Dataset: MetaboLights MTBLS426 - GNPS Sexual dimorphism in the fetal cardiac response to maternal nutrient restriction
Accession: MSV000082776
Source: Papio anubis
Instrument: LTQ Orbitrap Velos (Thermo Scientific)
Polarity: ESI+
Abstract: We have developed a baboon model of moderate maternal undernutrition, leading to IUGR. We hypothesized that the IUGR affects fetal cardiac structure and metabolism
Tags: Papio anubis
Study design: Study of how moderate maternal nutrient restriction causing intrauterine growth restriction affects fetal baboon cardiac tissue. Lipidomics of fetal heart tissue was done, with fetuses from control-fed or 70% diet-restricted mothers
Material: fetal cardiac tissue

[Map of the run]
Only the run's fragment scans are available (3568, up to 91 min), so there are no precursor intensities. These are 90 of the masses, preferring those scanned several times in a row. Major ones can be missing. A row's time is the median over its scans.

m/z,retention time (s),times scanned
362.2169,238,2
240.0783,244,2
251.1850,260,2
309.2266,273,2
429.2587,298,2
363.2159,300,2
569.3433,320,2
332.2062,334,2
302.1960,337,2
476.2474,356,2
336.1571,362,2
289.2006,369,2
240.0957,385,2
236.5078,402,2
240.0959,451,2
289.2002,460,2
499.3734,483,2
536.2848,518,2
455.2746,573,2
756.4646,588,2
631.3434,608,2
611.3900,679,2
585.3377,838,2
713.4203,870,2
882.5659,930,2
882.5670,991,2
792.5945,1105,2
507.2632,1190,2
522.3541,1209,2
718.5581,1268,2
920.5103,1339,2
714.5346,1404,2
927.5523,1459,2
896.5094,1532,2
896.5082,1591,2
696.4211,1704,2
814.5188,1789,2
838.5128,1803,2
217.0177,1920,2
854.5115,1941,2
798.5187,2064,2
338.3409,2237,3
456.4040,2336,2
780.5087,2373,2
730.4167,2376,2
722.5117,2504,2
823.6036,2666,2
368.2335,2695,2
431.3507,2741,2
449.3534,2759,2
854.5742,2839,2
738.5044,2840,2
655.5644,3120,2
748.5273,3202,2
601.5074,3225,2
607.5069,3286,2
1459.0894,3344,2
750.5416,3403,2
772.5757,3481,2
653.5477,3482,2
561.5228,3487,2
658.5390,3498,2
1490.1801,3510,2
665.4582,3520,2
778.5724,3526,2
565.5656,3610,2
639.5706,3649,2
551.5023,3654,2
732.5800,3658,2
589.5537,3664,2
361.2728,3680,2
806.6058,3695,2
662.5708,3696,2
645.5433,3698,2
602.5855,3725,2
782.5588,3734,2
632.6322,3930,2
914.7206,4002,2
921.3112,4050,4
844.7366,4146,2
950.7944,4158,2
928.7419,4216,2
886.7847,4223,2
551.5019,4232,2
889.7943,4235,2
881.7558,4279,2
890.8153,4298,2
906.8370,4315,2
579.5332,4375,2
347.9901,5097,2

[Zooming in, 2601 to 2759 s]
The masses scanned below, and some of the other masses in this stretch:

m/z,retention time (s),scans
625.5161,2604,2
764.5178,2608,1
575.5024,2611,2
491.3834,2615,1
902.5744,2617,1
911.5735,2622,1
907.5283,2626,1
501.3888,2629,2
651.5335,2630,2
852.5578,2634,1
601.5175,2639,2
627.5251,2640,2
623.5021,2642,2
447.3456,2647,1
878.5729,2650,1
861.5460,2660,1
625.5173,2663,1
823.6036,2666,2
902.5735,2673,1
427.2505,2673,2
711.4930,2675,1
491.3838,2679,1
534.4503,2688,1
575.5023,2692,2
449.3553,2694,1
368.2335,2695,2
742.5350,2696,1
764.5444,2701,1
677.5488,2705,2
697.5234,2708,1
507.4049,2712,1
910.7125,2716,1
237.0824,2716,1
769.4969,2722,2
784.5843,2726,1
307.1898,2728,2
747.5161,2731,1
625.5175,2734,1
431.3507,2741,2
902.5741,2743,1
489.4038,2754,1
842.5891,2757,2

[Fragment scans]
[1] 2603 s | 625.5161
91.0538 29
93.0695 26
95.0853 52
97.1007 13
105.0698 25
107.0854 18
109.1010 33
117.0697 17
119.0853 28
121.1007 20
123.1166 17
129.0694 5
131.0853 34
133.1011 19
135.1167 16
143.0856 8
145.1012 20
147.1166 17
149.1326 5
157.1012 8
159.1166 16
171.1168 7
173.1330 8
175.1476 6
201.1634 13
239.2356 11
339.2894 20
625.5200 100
Fragment formulas: 131.0853 C10H11+, 109.1010 C8H13+, 95.0853 C7H11+, 91.0538 C7H7+. C41H69O4+; most likely C41H70O5 as [M+H-H2O]+. No structure assigned. Likely class: Glycerolipids.

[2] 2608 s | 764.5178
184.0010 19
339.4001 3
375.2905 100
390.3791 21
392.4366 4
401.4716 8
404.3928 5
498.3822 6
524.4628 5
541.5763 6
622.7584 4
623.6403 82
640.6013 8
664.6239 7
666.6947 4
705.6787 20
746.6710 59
A weak lead: PE 36:3, C41H76NO8P, [M+Na]+. Some main peaks are unassigned, so the spectrum may be mixed.

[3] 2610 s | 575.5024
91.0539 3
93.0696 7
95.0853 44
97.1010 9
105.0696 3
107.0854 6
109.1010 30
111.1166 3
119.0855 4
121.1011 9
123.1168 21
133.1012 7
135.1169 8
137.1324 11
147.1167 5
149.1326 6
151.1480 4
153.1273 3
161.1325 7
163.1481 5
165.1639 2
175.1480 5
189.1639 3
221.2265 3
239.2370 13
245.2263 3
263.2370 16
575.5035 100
Composition C37H67O4+; not identified further. Likely class: Glycerolipids.

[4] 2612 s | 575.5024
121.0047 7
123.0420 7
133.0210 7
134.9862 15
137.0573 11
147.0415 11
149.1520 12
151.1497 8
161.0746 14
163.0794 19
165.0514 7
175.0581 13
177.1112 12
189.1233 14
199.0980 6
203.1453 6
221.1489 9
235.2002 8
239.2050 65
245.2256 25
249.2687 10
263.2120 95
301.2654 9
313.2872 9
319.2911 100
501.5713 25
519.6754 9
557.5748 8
Peaks explained: 313.2872 C23H37+, 245.2256 C18H29+. Ion formula probably C37H67O4+. Some main peaks are unassigned, so the spectrum may be mixed.

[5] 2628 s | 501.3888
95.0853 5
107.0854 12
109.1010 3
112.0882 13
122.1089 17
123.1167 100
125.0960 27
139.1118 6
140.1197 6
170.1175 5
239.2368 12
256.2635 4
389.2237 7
Fragments with one fitting formula: 139.1118 C9H15O+, 125.0960 C8H13O+, 123.1167 C9H15+, 107.0854 C8H11+. Formula: undetermined. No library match.

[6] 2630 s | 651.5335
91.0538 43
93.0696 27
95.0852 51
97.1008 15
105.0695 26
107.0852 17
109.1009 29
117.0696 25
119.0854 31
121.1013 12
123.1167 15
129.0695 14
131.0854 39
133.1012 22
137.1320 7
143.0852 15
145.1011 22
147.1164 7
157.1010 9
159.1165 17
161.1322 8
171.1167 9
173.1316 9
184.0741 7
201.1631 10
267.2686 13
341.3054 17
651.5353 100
Assigned ions: 131.0854 C10H11+, 119.0854 C9H11+, 109.1009 C8H13+, 95.0852 C7H11+, 93.0696 C7H9+, 91.0538 C7H7+. C43H71O4+; most likely C43H72O5 as [M+H-H2O]+. No structure assigned. Likely class: Glycerolipids.

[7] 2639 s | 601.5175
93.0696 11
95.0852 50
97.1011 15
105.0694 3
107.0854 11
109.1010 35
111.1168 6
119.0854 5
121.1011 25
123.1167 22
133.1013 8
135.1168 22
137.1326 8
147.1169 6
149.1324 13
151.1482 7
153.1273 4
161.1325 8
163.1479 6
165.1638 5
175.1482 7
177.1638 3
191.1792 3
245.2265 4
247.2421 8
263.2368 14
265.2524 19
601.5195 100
C39H69O4+; most likely C39H70O5 as [M+H-H2O]+. No structure assigned.

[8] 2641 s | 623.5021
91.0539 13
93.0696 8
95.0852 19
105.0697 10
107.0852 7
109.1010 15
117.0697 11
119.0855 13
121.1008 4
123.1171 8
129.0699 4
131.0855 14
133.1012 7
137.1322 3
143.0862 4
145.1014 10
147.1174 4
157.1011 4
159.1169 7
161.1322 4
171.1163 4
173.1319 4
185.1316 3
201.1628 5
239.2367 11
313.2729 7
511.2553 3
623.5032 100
Assigned product ions: 131.0855 C10H11+, 109.1010 C8H13+, 95.0852 C7H11+, 91.0539 C7H7+. C41H67O4+; most likely C41H68O5 as [M+H-H2O]+. No structure assigned. Likely class: Glycerolipids.

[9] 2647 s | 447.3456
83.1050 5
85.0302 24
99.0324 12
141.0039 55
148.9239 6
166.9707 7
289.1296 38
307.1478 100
Ion formula probably C28H47O4+. A better scan would help confirm this. Some main peaks are unassigned, so the spectrum may be mixed.

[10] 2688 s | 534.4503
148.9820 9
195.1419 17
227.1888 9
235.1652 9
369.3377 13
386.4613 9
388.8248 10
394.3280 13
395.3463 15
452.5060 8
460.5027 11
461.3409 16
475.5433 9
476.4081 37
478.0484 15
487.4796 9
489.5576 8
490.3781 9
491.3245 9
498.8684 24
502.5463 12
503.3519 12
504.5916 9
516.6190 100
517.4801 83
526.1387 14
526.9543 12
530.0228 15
Peaks explained: 476.4081 C30H54NO3+, 369.3377 C23H45O3+. Ion formula probably C33H60NO4+. Some main peaks are unassigned, so the spectrum may be mixed.

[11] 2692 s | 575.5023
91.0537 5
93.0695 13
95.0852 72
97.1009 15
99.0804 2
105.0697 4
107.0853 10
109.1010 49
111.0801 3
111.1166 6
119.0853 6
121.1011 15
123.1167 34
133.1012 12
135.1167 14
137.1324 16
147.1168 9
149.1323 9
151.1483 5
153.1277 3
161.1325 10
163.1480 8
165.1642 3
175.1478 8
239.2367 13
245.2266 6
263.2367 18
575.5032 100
Assigned ions: 263.2367 C18H31O+, 123.1167 C9H15+, 109.1010 C8H13+, 95.0852 C7H11+. Composition C37H67O4+; not identified further. Likely class: Glycerolipids.

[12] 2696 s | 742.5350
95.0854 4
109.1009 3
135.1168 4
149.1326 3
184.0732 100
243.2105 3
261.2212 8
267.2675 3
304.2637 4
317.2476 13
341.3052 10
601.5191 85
Assigned ions: 601.5191 C39H69O4+, 341.3052 C21H41O3+, 317.2476 C21H33O2+, 184.0732 C5H15NO4P+. Composition C41H77NO8P+; not identified further. Likely class: Glycerophospholipids.

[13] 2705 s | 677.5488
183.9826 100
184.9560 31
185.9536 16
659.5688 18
Reads as inorganic or metal-containing ion.

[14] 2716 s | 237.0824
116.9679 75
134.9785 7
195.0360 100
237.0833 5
Reads as inorganic or metal-containing ion.

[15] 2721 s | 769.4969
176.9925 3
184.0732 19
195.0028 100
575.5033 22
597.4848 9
C40H75NaO10P+; most likely C40H75O10P as [M+Na]+. No structure assigned. Likely class: Glycerophospholipids.

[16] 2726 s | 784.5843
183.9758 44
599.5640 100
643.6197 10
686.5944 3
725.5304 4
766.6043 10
Probably PC 36:3, C44H82NO8P, as [M+H]+.

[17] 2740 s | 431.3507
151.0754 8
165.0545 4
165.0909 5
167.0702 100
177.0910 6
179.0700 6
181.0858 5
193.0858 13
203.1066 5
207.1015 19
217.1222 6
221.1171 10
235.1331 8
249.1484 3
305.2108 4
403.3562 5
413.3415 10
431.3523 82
Fragment formulas: 207.1015 C12H15O3+, 167.0702 C9H11O3+. Composition C28H47O3+; not identified further.

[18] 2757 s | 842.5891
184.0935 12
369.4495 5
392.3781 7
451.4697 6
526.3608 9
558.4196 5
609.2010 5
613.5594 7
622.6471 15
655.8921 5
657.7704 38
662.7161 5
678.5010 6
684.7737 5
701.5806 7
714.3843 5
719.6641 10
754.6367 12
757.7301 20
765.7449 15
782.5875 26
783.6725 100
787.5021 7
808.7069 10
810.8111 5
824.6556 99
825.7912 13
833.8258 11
Ion formula probably C46H85NO10P+. Some main peaks are unassigned, so the spectrum may be mixed.

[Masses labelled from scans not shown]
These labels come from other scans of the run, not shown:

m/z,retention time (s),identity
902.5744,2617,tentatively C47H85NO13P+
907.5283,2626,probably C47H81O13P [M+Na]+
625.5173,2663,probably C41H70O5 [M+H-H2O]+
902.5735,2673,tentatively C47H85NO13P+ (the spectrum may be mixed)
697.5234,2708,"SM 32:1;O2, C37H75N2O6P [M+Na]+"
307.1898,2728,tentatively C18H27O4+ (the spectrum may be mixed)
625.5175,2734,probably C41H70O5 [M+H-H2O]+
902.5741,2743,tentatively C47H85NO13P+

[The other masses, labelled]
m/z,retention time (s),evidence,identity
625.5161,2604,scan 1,probably C41H70O5 [M+H-H2O]+
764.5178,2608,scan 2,"tentatively PE 36:3, C41H76NO8P [M+Na]+ (the spectrum may be mixed)"
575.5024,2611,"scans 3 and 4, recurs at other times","C37H67O4+ (perhaps background, or a peak's tail)"
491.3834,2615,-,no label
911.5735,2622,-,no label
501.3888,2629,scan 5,no label
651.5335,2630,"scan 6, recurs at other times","probably C43H72O5 [M+H-H2O]+ (perhaps background, or a peak's tail)"
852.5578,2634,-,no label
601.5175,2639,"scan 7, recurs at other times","probably C39H70O5 [M+H-H2O]+ (perhaps background, or a peak's tail)"
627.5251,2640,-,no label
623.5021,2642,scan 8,probably C41H68O5 [M+H-H2O]+
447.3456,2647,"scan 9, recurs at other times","tentatively C28H47O4+ (the spectrum may be mixed) (perhaps background, or a peak's tail)"
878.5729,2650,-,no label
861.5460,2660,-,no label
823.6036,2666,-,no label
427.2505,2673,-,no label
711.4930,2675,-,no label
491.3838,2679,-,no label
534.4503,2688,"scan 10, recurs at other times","tentatively C33H60NO4+ (the spectrum may be mixed) (perhaps background, or a peak's tail)"
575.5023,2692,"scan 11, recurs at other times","C37H67O4+ (perhaps background, or a peak's tail)"
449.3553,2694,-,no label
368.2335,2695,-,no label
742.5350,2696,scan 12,C41H77NO8P+
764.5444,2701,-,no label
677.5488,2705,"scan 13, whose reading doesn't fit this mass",no label
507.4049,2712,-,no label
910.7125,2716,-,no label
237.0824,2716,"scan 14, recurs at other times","probably an inorganic or metal-containing ion (perhaps background, or a peak's tail)"
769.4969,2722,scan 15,probably C40H75O10P [M+Na]+
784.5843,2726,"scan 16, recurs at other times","likely PC 36:3, C44H82NO8P [M+H]+ (perhaps background, or a peak's tail)"
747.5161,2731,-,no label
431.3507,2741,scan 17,C28H47O3+
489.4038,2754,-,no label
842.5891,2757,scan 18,tentatively C46H85NO10P+ (the spectrum may be mixed)